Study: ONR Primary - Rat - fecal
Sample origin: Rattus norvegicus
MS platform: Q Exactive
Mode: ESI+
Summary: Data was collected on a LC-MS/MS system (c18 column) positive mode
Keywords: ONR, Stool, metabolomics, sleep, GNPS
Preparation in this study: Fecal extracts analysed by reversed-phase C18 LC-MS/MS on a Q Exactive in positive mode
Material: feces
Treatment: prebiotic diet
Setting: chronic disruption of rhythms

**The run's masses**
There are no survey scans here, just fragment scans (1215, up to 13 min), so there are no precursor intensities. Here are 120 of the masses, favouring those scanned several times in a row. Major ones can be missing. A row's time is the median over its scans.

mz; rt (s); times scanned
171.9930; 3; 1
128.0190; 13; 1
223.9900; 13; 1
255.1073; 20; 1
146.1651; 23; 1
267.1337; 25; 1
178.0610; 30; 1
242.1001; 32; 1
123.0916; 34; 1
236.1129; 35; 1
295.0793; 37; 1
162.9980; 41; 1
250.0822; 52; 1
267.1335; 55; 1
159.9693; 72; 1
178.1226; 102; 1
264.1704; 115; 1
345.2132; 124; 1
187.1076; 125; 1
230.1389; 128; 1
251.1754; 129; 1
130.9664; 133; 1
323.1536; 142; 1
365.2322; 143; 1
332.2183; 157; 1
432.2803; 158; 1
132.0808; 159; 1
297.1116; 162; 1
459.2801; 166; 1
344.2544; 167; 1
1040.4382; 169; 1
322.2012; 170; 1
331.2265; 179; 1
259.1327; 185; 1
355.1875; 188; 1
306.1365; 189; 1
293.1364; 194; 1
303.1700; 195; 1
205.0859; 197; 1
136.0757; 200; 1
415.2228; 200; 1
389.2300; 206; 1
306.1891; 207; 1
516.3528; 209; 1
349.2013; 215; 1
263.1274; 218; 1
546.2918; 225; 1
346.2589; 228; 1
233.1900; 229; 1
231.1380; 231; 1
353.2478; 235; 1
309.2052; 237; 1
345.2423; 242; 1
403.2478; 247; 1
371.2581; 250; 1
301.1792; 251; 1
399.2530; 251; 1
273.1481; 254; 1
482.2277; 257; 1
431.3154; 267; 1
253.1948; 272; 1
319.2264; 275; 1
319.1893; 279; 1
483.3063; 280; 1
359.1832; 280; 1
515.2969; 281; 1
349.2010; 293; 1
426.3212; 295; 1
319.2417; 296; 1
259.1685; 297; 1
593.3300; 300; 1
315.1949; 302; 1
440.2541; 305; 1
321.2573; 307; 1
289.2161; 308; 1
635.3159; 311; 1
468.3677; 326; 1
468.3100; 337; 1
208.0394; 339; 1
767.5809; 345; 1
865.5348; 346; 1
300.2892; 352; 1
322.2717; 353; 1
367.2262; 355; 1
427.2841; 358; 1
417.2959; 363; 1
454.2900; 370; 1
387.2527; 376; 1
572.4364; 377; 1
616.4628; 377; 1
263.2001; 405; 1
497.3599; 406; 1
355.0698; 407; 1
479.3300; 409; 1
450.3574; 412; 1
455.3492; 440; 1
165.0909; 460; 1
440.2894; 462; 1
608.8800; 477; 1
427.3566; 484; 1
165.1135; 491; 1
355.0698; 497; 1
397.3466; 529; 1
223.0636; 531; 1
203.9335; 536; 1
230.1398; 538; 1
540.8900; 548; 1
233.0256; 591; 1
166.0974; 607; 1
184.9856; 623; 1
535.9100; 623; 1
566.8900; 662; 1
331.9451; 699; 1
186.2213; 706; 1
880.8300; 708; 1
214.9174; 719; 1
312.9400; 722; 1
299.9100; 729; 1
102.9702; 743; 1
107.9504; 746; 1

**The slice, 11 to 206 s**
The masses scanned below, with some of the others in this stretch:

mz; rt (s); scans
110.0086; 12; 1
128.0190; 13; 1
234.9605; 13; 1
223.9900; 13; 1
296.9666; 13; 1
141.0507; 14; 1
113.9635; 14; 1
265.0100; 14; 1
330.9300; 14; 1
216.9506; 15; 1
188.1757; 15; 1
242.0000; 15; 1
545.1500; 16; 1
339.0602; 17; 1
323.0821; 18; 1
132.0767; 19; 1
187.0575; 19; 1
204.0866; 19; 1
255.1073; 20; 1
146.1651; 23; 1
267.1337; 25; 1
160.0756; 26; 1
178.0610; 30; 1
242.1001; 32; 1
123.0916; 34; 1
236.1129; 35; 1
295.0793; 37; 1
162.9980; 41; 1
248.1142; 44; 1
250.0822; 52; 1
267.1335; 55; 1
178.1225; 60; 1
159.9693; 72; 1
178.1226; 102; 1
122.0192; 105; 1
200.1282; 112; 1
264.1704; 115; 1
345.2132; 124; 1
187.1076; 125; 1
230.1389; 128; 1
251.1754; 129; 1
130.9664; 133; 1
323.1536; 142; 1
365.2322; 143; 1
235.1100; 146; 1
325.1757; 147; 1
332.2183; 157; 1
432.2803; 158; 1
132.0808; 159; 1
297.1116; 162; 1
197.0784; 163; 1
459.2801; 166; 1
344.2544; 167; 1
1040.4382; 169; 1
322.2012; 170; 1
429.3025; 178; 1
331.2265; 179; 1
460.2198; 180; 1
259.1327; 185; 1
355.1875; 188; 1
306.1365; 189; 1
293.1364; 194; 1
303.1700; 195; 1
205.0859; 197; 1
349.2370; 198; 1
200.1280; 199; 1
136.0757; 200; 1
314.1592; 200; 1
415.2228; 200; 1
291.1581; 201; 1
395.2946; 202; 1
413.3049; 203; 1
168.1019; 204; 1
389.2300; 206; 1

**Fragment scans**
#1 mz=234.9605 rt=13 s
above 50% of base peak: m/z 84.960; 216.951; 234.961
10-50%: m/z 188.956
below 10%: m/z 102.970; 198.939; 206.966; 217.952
Likely inorganic or metal-containing ion.

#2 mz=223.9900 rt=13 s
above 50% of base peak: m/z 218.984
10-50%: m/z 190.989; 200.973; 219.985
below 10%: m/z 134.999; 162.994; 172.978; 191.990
Likely metal adduct ion.

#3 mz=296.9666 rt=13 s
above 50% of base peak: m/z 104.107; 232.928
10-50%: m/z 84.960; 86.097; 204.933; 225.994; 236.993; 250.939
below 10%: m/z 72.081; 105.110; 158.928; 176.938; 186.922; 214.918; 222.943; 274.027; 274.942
Likely inorganic or metal-containing ion.

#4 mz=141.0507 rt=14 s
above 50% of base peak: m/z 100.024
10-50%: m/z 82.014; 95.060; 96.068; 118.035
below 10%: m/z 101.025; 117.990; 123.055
Probably not a sample metabolite as such: magnesium adduct ion, MgC4H9N2O2+.

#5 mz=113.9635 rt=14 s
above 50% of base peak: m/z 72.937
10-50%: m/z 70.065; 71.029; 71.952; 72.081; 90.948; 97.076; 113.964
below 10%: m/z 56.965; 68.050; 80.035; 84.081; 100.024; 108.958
Probably not a sample metabolite as such: iron adduct ion, FeC2H4NO+.

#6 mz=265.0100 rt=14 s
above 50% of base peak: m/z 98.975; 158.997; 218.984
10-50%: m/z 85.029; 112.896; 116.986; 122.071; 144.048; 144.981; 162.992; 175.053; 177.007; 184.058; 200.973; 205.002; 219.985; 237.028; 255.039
Likely inorganic or metal-containing ion. A better scan would help confirm this.

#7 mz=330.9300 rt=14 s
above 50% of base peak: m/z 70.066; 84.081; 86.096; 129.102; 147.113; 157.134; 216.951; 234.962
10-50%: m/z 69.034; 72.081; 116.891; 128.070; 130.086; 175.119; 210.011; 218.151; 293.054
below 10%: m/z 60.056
Small ions: 130.086 C6H12NO2+, 86.096 C5H12N+, 84.081 C5H10N+, 72.081 C4H10N+, 70.066 C4H8N+. Possible markers: 86.096 (leucine or isoleucine immonium), 84.081 (lysine or pipecolate immonium), 70.066 (proline immonium).

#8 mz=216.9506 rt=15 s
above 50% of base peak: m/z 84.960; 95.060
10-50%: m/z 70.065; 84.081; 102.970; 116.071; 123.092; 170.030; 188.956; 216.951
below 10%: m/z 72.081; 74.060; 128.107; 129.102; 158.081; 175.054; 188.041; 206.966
Likely inorganic or metal-containing ion. A better scan would help confirm this.

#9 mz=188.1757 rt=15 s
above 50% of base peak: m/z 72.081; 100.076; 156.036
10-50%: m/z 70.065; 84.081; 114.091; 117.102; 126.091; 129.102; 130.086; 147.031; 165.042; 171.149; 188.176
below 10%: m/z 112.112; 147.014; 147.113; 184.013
Losses from the precursor: NH3 to 171.149, C3H9N to 129.102. [M+H]+ of C9H21N3O; best candidate, uncertain: N1-Acetylspermidine, CC(=O)NCCCNCCCCN. Likely class: Carboximidic acids and derivatives.
Ranked candidates for C9H21N3O [M+H]+:
- N1-Acetylspermidine, CC(=O)NCCCNCCCCN (58%)
- N8-Acetylspermidine, CC(=O)NCCCCNCCCN (5%)
- not listed (37%)

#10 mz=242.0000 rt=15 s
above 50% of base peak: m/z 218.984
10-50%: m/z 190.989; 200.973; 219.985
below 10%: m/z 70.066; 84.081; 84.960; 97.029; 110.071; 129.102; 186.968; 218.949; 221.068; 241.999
Likely inorganic or metal-containing ion.

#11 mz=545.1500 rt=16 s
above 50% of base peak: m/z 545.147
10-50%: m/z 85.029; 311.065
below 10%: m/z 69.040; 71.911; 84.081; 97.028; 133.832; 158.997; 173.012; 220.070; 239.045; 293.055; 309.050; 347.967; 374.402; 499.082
Small ions: 97.028 C5H5O2+, 85.029 C4H5O2+, 84.081 C5H10N+. Possible markers: 84.081 (lysine or pipecolate immonium).

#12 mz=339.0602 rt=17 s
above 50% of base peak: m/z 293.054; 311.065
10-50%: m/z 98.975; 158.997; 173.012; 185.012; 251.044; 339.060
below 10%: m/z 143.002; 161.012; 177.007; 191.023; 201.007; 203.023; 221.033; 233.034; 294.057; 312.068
Likely metal adduct ion.

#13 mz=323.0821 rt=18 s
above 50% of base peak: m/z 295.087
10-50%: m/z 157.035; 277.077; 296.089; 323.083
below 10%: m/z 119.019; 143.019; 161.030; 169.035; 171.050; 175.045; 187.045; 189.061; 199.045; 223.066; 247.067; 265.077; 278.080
Losses from the precursor: CO to 295.087, CH2O2 to 277.077. Formula candidates: C9H15N4O9+ 0.11.

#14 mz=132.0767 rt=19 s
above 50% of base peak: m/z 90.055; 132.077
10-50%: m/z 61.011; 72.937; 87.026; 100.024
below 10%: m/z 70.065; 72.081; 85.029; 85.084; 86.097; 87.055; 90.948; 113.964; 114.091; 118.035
[M+H]+ of C4H9N3O2; best candidate, uncertain: Creatine, CN(CC(=O)O)C(=N)N. Likely class: Carboxylic acids and derivatives.
Ranked candidates for C4H9N3O2 [M+H]+:
- Creatine, CN(CC(=O)O)C(=N)N (58%)
- 2-carbamimidamidopropanoic acid, CC(NC(=N)N)C(=O)O (4%)
- not listed (38%)

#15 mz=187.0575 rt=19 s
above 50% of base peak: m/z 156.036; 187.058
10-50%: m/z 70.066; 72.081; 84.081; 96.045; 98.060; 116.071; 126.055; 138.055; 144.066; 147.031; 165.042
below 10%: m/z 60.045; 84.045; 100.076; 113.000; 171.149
Small ions: 96.045 C5H6NO+, 84.045 C4H6NO+.

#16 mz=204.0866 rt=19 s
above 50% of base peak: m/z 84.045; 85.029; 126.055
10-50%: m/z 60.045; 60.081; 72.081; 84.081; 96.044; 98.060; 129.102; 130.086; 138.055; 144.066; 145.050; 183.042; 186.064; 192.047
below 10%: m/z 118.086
Losses from the precursor: C2H4O2 to 144.066, C2H2O3 to 130.086. [M+H-H2O]+ of C8H15NO6; best candidate, uncertain: N-acetylglucosamine, CC(=O)NC1C(O)OC(CO)C(O)C1O. Likely class: Organooxygen compounds.
Ranked candidates:
- N-acetylglucosamine, CC(=O)NC1C(O)OC(CO)C(O)C1O as [M+H-H2O]+ (55%)
- N-Acetyl-glucopyranosylamine, CC(=O)NC1OC(CO)C(O)C(O)C1O as [M+H-H2O]+ (9%)
- CC1=NC2C(O1)OC(CO)C(O)C2O as [M+H]+ (3%)
- not listed (33%)

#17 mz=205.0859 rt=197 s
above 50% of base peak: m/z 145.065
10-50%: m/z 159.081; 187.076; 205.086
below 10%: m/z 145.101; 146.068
Ion formula C12H13O3+; adduct and structure open.

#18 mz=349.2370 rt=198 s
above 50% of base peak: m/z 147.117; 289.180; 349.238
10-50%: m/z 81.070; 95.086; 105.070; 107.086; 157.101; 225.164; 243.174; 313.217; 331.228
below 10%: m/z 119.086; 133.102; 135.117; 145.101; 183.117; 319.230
Ion formula C21H33O4+; adduct and structure open.

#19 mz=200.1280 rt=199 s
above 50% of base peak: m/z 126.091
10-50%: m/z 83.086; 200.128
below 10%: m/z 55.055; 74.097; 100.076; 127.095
Likely formula C10H17NO3 ([M+H]+, ion C10H18NO3+).

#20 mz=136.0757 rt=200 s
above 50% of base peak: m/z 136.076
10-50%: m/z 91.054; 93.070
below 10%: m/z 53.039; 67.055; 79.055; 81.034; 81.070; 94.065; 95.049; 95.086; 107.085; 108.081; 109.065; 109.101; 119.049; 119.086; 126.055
Fragment formulas: 108.081 C7H10N+, 93.070 C7H9+, 91.054 C7H7+, 81.070 C6H9+, 79.055 C6H7+, 67.055 C5H7+. Ion formula C8H10NO+; adduct and structure open.

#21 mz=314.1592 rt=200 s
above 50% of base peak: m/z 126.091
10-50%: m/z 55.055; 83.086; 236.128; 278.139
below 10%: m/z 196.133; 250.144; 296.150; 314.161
Ion formula C15H24NO6+; adduct and structure open. Likely class: Carboxylic acids and derivatives.

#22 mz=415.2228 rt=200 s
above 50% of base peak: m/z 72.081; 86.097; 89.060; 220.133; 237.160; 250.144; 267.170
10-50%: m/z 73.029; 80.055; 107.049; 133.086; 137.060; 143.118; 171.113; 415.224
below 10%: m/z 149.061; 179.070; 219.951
Likely formula C23H30N2O5 ([M+H]+, ion C23H31N2O5+). Likely class: Phenols.
Ranked candidates for C23H30N2O5 [M+H]+:
- COc1cc(CCC(=O)NCCCCNC(=O)CCc2ccc(O)cc2)ccc1O (in silico) (21%)
- not listed (79%)

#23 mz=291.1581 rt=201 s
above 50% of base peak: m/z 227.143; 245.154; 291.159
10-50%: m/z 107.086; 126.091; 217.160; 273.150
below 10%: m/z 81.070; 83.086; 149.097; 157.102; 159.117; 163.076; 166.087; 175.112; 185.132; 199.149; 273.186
Ion formula probably C17H23O4+.

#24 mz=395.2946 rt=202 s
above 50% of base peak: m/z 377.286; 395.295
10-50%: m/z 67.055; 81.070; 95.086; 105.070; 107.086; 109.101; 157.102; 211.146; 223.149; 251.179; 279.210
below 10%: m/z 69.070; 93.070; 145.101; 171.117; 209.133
Level 4: C27H39O2+.

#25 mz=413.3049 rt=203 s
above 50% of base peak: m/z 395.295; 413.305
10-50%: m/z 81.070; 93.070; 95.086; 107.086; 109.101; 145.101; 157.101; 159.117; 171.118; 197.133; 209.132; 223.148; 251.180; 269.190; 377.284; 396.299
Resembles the [M+H-2H2O]+ spectrum of 5beta-Bufol (CC(CCCC(C)(O)CO)C1CCC2C3C(O)CC4CC(O)CCC4(C)C3CC(O)C12C, m/z 417.3363); the precursor differs by -H4. That gives C27H41O3+. The formula is firmer than the structure.

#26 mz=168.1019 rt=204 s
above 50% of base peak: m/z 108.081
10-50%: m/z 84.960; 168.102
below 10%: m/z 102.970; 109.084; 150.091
Likely formula C9H13NO2 ([M+H]+, ion C9H14NO2+).

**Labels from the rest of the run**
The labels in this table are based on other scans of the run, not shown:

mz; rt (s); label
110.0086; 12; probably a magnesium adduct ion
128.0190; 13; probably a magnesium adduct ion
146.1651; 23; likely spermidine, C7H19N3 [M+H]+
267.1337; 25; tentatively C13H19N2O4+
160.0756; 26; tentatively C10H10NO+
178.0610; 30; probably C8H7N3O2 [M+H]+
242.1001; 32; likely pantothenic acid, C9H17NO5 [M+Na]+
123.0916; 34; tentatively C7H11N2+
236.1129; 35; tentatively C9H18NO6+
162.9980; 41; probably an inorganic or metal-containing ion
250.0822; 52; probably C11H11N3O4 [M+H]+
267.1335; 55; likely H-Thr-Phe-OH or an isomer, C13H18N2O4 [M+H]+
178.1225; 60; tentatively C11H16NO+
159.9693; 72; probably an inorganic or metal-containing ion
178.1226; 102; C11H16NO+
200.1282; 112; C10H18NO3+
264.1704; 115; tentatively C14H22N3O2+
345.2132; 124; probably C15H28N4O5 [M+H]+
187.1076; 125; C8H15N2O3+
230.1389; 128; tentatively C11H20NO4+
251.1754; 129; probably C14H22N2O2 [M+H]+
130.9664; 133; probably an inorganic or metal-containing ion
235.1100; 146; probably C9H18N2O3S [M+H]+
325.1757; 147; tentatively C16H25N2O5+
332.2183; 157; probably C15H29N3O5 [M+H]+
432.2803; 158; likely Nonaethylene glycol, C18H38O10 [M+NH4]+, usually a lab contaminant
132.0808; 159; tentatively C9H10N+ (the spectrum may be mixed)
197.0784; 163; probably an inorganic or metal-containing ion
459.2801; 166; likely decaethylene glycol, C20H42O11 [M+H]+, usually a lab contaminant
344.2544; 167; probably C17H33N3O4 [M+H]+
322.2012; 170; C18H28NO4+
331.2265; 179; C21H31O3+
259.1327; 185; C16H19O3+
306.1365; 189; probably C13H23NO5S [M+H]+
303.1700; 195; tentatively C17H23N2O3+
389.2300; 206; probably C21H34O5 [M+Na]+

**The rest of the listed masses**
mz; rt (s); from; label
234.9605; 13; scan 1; probably an inorganic or metal-containing ion
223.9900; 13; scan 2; probably a metal adduct ion
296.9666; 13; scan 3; probably an inorganic or metal-containing ion
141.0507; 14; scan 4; probably a magnesium adduct ion
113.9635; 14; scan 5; probably an iron adduct ion
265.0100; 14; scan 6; probably an inorganic or metal-containing ion
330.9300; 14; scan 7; unknown
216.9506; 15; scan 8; probably an inorganic or metal-containing ion
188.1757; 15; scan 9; tentatively N1-Acetylspermidine, C9H21N3O [M+H]+
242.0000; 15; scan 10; probably an inorganic or metal-containing ion
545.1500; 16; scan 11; unknown
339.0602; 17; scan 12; probably a metal adduct ion
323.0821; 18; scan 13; unknown
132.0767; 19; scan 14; tentatively Creatine, C4H9N3O2 [M+H]+
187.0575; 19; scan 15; unknown
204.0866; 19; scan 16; tentatively N-acetylglucosamine, C8H15NO6 [M+H-H2O]+
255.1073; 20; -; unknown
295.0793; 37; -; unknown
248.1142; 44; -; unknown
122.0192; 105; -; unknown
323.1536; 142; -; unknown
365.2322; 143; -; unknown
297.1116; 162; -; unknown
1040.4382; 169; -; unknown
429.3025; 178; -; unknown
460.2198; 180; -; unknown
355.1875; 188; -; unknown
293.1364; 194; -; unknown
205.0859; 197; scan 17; C12H13O3+
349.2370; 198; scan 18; C21H33O4+
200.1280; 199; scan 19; probably C10H17NO3 [M+H]+
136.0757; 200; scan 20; C8H10NO+
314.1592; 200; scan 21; C15H24NO6+
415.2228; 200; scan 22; probably C23H30N2O5 [M+H]+
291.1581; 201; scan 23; tentatively C17H23O4+
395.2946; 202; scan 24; C27H39O2+
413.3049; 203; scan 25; C27H41O3+
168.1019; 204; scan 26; probably C9H13NO2 [M+H]+